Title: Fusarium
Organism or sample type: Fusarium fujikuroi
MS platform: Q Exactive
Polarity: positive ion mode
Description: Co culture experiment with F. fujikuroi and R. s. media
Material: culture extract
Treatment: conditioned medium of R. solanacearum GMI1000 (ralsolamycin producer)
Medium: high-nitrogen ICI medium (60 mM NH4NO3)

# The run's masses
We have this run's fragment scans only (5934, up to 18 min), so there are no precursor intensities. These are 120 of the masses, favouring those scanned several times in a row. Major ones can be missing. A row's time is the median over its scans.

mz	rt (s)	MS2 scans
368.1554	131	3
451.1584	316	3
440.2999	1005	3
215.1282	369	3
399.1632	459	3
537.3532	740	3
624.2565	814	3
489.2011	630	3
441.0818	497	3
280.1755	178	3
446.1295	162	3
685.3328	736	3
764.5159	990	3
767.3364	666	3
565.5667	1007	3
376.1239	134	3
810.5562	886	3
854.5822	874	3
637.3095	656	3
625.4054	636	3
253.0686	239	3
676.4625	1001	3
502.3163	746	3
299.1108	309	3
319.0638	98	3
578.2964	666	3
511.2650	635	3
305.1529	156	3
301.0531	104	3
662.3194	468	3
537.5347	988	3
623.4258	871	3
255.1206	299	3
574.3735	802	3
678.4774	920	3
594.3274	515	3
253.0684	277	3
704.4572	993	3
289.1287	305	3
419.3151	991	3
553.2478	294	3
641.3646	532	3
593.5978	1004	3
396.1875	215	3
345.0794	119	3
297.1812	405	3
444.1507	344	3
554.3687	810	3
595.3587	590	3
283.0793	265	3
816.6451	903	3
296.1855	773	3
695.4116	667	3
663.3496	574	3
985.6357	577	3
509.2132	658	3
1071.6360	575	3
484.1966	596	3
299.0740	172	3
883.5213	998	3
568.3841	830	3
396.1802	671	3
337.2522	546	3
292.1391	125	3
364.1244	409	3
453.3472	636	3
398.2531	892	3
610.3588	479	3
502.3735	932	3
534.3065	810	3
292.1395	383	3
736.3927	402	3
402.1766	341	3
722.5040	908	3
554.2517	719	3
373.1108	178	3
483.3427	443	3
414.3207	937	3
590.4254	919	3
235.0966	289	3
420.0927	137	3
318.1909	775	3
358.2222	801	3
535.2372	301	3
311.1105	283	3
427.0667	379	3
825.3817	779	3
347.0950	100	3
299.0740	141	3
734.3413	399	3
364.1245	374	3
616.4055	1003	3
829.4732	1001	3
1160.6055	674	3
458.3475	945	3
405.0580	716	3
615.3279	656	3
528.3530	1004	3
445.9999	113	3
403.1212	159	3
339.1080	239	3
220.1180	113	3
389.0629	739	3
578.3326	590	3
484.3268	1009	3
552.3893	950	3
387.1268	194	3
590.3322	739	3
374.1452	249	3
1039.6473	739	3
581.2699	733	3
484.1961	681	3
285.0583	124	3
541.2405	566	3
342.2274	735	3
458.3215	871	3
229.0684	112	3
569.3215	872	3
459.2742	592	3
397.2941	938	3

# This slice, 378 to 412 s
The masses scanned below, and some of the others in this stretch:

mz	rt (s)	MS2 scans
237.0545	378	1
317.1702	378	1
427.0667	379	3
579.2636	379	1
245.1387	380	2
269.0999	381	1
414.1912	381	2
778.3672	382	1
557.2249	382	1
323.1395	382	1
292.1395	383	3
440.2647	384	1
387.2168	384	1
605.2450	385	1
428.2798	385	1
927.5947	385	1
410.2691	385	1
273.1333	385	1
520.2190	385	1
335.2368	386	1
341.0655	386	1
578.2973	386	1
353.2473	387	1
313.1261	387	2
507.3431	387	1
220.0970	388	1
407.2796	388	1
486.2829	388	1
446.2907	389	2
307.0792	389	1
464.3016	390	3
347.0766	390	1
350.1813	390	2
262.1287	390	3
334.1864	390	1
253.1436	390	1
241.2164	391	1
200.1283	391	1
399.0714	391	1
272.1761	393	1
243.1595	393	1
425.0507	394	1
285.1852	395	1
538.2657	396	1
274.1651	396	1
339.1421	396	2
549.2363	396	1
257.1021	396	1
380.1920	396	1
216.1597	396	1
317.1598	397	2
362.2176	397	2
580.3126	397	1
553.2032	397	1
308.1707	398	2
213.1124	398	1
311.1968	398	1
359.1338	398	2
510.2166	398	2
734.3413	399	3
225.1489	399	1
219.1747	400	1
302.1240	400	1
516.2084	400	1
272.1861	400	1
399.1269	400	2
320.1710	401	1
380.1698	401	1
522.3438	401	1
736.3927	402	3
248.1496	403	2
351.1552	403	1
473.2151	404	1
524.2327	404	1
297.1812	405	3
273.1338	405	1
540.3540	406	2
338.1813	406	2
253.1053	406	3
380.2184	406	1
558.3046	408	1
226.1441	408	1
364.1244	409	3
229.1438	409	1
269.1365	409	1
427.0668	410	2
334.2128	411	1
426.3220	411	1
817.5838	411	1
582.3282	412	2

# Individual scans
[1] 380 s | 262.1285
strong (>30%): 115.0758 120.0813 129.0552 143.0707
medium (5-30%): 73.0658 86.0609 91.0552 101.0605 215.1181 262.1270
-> Ranked ion formulas (unconfirmed): C11H20NO6+, score 0.77. Top candidate: [M+H]+ of C11H19NO6. Assuming C11H20NO6+: fragment formulas: 129.0552 C6H9O3+, 120.0813 C8H10N+, 115.0758 C6H11O2+, 101.0605 C5H9O2+, 91.0552 C7H7+, 86.0609 C4H8NO+, 73.0658 C4H9O+.

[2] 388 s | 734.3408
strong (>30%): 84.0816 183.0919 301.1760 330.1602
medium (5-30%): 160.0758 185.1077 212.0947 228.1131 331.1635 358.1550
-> By mass alone: 84.0816 C5H10N+. Commonly read as 84.0816 (lysine or pipecolate immonium), though other structures fit.

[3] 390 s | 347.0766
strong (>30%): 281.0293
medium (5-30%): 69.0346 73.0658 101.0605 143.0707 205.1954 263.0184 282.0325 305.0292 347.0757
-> By mass alone: 101.0605 C5H9O2+. Ranked ion formulas (unconfirmed): C17H15O8+, score 0.49.

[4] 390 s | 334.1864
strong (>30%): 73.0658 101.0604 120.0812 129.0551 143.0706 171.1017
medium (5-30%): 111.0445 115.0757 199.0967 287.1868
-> By mass alone: 129.0551 C6H9O3+, 120.0812 C8H10N+, 115.0757 C6H11O2+, 111.0445 C6H7O2+, 101.0604 C5H9O2+. Commonly read as 120.0812 (phenylalanine immonium), though other structures fit. Ranked ion formulas (unconfirmed): C15H28NO7+, score 0.43.

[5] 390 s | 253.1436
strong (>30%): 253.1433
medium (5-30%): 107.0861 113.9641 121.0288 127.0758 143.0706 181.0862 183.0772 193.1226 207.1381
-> C14H21O4+ fits the precursor's mass; [M+H]+ of C14H20O4. Structure not assigned.
Peaks: m/z 253.1433 precursor; m/z 207.1381 C13H19O2+ loss of CH2O2; m/z 193.1226 C12H17O2+ loss of C2H4O2; m/z 181.0862 C10H13O3+ loss of C4H8O; m/z 127.0758 C7H11O2+; m/z 121.0288 C7H5O2+; m/z 107.0861 C8H11+

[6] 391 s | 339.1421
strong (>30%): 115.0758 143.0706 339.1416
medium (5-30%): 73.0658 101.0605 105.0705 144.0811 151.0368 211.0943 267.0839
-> By mass alone: 144.0811 C10H10N+, 115.0758 C6H11O2+, 105.0705 C8H9+, 101.0605 C5H9O2+.

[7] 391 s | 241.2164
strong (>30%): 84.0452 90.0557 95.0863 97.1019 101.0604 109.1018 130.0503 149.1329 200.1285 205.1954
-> Likely formula C15H28O2 ([M+H]+, ion C15H29O2+).
Peaks: m/z 205.1954 C15H25+ loss of 2 H2O; m/z 109.1018 C8H13+; m/z 101.0604 C5H9O2+; m/z 97.1019 C7H13+; m/z 95.0863 C7H11+

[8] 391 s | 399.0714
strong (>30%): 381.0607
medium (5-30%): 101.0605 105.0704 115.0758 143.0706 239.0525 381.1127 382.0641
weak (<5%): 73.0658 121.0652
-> By mass alone: 115.0758 C6H11O2+, 105.0704 C8H9+, 101.0605 C5H9O2+.

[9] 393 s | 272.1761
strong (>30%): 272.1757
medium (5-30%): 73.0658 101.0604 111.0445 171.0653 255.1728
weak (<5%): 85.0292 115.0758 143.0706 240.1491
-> Unassigned.

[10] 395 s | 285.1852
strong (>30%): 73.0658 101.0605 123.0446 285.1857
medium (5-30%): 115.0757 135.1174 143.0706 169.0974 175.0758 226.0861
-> By mass alone: 135.1174 C10H15+, 123.0446 C7H7O2+, 115.0757 C6H11O2+, 101.0605 C5H9O2+.

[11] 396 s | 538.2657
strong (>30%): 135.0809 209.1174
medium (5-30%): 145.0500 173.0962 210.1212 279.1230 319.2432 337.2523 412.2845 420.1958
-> Tentative composition C27H40NO10+.
Peaks: m/z 420.1958 C26H28O5+•; m/z 337.2523 C24H33O+; m/z 319.2432 C24H31+; m/z 279.1230 C15H19O5+; m/z 209.1174 C12H17O3+; m/z 173.0962 C12H13O+; m/z 145.0500 C6H9O4+; m/z 135.0809 C9H11O+

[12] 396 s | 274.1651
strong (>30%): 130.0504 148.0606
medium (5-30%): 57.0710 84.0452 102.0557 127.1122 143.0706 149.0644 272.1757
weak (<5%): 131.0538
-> Glu-C8:0, C13H23NO5, [M+H]+, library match (level 2). SMILES CCCCCCCC(=O)NC(CCC(=O)O)C(=O)O.
Peaks: m/z 148.0606 C5H10NO4+; m/z 130.0504 C5H8NO3+; m/z 127.1122 C8H15O+; m/z 102.0557 C4H8NO2+; m/z 84.0452 C4H6NO+; m/z 57.0710 C4H9+

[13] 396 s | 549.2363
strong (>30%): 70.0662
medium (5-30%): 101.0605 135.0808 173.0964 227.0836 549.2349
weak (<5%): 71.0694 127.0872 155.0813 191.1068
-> By mass alone: 135.0808 C9H11O+, 101.0605 C5H9O2+.

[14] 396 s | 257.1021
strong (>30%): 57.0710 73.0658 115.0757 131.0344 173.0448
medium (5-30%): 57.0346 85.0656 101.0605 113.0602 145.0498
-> By mass alone: 131.0344 C5H7O4+, 115.0757 C6H11O2+, 113.0602 C6H9O2+, 101.0605 C5H9O2+, 85.0656 C5H9O+.

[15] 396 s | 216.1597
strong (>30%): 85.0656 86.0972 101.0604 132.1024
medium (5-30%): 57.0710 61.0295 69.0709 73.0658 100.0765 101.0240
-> Likely formula C11H21NO3 ([M+H]+, ion C11H22NO3+). A better scan would help confirm this.
Peaks: m/z 132.1024 C6H14NO2+ loss of C5H8O; m/z 101.0604 C5H9O2+; m/z 101.0240 C4H5O3+; m/z 100.0765 C5H10NO+; m/z 86.0972 C5H12N+; m/z 85.0656 C5H9O+; m/z 73.0658 C4H9O+; m/z 69.0709 C5H9+; m/z 61.0295 C2H5O2+; m/z 57.0710 C4H9+

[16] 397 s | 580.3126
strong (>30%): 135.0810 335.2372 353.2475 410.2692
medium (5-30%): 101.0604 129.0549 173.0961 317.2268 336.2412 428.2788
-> By mass alone: 135.0810 C9H11O+, 129.0549 C6H9O3+, 101.0604 C5H9O2+.

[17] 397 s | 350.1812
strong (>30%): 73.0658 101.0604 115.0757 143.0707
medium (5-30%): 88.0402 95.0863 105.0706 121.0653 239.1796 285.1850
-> Likely formula C15H24O8 ([M+NH4]+, ion C15H28NO8+).
Peaks: m/z 121.0653 C8H9O+; m/z 115.0757 C6H11O2+; m/z 105.0706 C8H9+; m/z 101.0604 C5H9O2+; m/z 95.0863 C7H11+; m/z 73.0658 C4H9O+

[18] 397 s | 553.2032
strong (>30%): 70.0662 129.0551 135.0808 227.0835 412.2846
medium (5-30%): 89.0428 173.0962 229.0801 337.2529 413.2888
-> By mass alone: 135.0808 C9H11O+, 129.0551 C6H9O3+.

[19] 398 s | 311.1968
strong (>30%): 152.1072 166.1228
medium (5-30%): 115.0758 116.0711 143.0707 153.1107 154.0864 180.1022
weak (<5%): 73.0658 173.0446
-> By mass alone: 116.0711 C5H10NO2+, 115.0758 C6H11O2+. Ranked ion formulas (unconfirmed): C16H27N2O4+, score 0.30. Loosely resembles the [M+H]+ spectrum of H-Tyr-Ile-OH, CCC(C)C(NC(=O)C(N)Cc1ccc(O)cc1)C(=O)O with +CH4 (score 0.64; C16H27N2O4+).

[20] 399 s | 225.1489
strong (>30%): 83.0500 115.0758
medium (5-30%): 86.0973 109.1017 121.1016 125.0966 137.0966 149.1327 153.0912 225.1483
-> By mass alone: 149.1327 C11H17+, 137.0966 C9H13O+, 125.0966 C8H13O+, 121.1016 C9H13+, 115.0758 C6H11O2+, 109.1017 C8H13+, 86.0973 C5H12N+, 83.0500 C5H7O+. Commonly read as 86.0973 (leucine or isoleucine immonium), though other structures fit.

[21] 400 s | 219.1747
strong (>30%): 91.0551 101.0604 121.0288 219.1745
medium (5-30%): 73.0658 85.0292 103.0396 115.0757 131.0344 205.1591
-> Tentative composition C15H23O+.

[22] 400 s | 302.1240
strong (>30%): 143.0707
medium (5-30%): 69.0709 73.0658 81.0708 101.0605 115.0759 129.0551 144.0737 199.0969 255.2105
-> By mass alone: 129.0551 C6H9O3+, 115.0759 C6H11O2+, 101.0605 C5H9O2+, 81.0708 C6H9+. Ranked ion formulas (unconfirmed): C13H20NO7+, score 0.32.

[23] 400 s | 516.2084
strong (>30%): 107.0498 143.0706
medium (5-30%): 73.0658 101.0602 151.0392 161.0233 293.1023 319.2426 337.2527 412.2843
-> By mass alone: 107.0498 C7H7O+, 101.0602 C5H9O2+.

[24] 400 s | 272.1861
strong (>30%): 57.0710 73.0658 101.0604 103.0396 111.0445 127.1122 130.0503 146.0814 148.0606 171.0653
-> By mass alone: 146.0814 C6H12NO3+, 130.0503 C5H8NO3+, 127.1122 C8H15O+, 111.0445 C6H7O2+, 103.0396 C4H7O3+, 101.0604 C5H9O2+.

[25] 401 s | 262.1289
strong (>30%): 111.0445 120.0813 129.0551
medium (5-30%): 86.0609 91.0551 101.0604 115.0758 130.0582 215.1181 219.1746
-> Tentative composition C11H20NO6+. A better scan would help confirm this.
Peaks: m/z 129.0551 C6H9O3+; m/z 115.0758 C6H11O2+; m/z 111.0445 C6H7O2+; m/z 101.0604 C5H9O2+; m/z 91.0551 C7H7+

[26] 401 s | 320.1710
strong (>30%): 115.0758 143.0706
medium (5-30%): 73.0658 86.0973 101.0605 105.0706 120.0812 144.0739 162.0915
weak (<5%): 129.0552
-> Likely formula C14H22O7 ([M+NH4]+, ion C14H26NO7+).
Peaks: m/z 162.0915 C10H12NO+; m/z 129.0552 C6H9O3+; m/z 115.0758 C6H11O2+; m/z 105.0706 C8H9+; m/z 101.0605 C5H9O2+; m/z 73.0658 C4H9O+

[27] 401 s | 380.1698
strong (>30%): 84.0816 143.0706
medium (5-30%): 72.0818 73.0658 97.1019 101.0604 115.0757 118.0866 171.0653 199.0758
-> Tentative composition C19H26NO7+.
Peaks: m/z 199.0758 C13H11O2+; m/z 171.0653 C8H11O4+; m/z 118.0866 C5H12NO2+; m/z 115.0757 C6H11O2+; m/z 101.0604 C5H9O2+; m/z 97.1019 C7H13+; m/z 84.0816 C5H10N+; m/z 73.0658 C4H9O+; m/z 72.0818 C4H10N+

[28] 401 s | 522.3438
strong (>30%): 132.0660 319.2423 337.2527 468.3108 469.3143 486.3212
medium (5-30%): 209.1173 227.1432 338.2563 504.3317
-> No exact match. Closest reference: Pro-CA, CC(CCC(=O)N1CCCC1C(=O)O)C1CCC2C3C(O)CC4CC(O)CCC4(C)C3CC(O)C12C ([M+H]+ 506.3476), shifted by +15.9949 (+O). That gives C29H47NO7 ([M+H]+). The scaffold is a hypothesis.
Peaks: m/z 486.3212 C29H44NO5+ loss of 2 H2O; m/z 468.3108 C29H42NO4+ loss of 3 H2O; m/z 227.1432 C16H19O+; m/z 132.0660 C5H10NO3+

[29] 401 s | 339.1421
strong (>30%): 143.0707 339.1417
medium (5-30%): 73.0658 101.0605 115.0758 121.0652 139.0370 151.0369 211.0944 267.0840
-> By mass alone: 121.0652 C8H9O+, 115.0758 C6H11O2+, 101.0605 C5H9O2+.

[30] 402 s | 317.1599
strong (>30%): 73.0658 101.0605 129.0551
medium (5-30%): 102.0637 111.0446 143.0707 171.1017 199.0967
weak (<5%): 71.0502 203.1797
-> Precursor loses C6H10O4 to 171.1017. By mass alone: 129.0551 C6H9O3+, 111.0446 C6H7O2+, 101.0605 C5H9O2+.

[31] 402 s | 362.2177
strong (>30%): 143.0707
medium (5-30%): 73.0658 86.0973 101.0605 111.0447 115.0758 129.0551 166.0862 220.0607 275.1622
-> Ranked ion formulas (unconfirmed): C17H32NO7+, score 0.54. Assuming C17H32NO7+: peaks explained: 166.0862 C9H12NO2+, 129.0551 C6H9O3+, 115.0758 C6H11O2+, 111.0447 C6H7O2+, 101.0605 C5H9O2+, 73.0658 C4H9O+.

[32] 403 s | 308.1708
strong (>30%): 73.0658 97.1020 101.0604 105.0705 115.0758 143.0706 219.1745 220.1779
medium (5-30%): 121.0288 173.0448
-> By mass alone: 115.0758 C6H11O2+, 105.0705 C8H9+, 101.0604 C5H9O2+, 97.1020 C7H13+.

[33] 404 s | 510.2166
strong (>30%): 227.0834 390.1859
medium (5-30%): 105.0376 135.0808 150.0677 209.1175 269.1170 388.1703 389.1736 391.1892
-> By mass alone: 135.0808 C9H11O+.

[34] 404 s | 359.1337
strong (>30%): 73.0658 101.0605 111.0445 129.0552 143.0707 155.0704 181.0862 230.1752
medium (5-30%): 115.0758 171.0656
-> Tentative composition C16H23O9+. A better scan would help confirm this.
Peaks: m/z 181.0862 C10H13O3+; m/z 171.0656 C8H11O4+; m/z 155.0704 C8H11O3+; m/z 129.0552 C6H9O3+; m/z 115.0758 C6H11O2+; m/z 111.0445 C6H7O2+; m/z 101.0605 C5H9O2+; m/z 73.0658 C4H9O+

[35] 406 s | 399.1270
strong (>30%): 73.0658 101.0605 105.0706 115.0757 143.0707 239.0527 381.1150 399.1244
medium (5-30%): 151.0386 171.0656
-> By mass alone: 115.0757 C6H11O2+, 105.0706 C8H9+, 101.0605 C5H9O2+. Ranked ion formulas (unconfirmed): C12H24N4O9P+, score 0.48; C17H20N4NaO6+, score 0.24.

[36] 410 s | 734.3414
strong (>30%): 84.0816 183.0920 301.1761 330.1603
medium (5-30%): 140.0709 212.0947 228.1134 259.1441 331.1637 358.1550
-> By mass alone: 140.0709 C7H10NO2+, 84.0816 C5H10N+. Commonly read as 84.0816 (lysine or pipecolate immonium), though other structures fit.

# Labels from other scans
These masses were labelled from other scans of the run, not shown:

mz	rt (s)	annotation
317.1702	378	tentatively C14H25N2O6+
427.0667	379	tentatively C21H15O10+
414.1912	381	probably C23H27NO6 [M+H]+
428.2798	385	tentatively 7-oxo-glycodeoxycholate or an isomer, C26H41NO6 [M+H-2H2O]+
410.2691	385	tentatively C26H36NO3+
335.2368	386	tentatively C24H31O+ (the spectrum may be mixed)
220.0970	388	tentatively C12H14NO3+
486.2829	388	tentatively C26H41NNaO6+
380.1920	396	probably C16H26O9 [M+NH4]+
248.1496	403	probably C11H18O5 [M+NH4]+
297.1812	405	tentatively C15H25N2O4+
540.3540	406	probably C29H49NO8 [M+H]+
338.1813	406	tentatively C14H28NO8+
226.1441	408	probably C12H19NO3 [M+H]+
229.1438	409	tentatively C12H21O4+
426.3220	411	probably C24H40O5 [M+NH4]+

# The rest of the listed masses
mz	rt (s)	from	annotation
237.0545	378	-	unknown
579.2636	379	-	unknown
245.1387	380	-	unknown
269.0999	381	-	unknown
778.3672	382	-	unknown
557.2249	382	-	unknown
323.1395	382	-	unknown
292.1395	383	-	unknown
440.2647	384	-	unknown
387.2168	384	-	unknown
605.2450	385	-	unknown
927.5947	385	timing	probably [2M+H]+ of the molecule that gives 428.2798 (tentatively 7-oxo-glycodeoxycholate or an isomer)
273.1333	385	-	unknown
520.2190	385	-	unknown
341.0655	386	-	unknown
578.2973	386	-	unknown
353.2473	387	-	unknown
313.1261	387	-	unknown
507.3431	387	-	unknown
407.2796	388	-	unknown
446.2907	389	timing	probably [M+H-H2O]+ of the molecule that gives 428.2798 (tentatively 7-oxo-glycodeoxycholate or an isomer)
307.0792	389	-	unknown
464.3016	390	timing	probably [M+H]+ of the molecule that gives 428.2798 (tentatively 7-oxo-glycodeoxycholate or an isomer)
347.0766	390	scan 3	unknown
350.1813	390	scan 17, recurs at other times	probably C15H24O8 [M+NH4]+ (perhaps background, or a peak's tail)
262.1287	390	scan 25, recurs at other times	tentatively C11H20NO6+ (perhaps background, or a peak's tail)
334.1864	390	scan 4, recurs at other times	unknown (perhaps background, or a peak's tail)
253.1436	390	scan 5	probably C14H20O4 [M+H]+
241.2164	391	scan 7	probably C15H28O2 [M+H]+
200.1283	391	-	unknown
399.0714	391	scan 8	unknown
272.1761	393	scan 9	unknown
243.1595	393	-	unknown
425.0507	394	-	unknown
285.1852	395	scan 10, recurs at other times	unknown (perhaps background, or a peak's tail)
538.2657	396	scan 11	tentatively C27H40NO10+
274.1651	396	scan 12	putatively Glu-C8:0, C13H23NO5 [M+H]+
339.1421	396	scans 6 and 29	unknown
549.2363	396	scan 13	unknown
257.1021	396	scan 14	unknown
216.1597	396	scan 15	probably C11H21NO3 [M+H]+
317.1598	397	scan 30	unknown
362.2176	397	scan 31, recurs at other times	unknown (perhaps background, or a peak's tail)
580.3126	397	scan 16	unknown
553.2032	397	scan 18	unknown
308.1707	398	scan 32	unknown
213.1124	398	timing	probably [M+H-H2O]+ of the molecule that gives 248.1496 (C11H18O5)
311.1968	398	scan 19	unknown
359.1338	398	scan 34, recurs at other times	tentatively C16H23O9+ (perhaps background, or a peak's tail)
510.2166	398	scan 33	unknown
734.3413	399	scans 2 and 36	unknown
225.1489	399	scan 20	unknown
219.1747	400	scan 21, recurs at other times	tentatively C15H23O+ (perhaps background, or a peak's tail)
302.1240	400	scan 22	unknown
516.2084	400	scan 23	unknown
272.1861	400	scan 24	unknown
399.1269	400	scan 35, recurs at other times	unknown (perhaps background, or a peak's tail)
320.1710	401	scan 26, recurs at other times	probably C14H22O7 [M+NH4]+ (perhaps background, or a peak's tail)
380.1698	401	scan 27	tentatively C19H26NO7+
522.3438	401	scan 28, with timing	probably [M+H-H2O]+ of the molecule that gives 540.3540 (C29H49NO8)
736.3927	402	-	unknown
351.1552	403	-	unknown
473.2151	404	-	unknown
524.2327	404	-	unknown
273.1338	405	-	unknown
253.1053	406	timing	probably [M+Na]+ of the molecule that gives 248.1496 (C11H18O5)
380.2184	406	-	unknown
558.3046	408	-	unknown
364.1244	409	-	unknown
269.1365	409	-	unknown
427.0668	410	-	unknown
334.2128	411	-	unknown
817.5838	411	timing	probably [2M+H]+ of the molecule that gives 426.3220 (C24H40O5)
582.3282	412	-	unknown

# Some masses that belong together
- At 385 s, 4 masses probably come from one molecule, tentatively 7-oxo-glycodeoxycholate or an isomer (C26H41NO6): 428.2798 [M+H-2H2O]+, 464.3016 [M+H]+, 446.2907 [M+H-H2O]+ and 927.5947 [2M+H]+.
- At 403 s, 3 masses probably come from one molecule, C11H18O5: 248.1496 [M+NH4]+, 253.1053 [M+Na]+ and 213.1124 [M+H-H2O]+.
- At 406 s, 2 masses probably come from one molecule, C29H49NO8: 540.3540 [M+H]+ and 522.3438 [M+H-H2O]+.
- At 411 s, 2 masses probably come from one molecule, C24H40O5: 426.3220 [M+NH4]+ and 817.5838 [2M+H]+.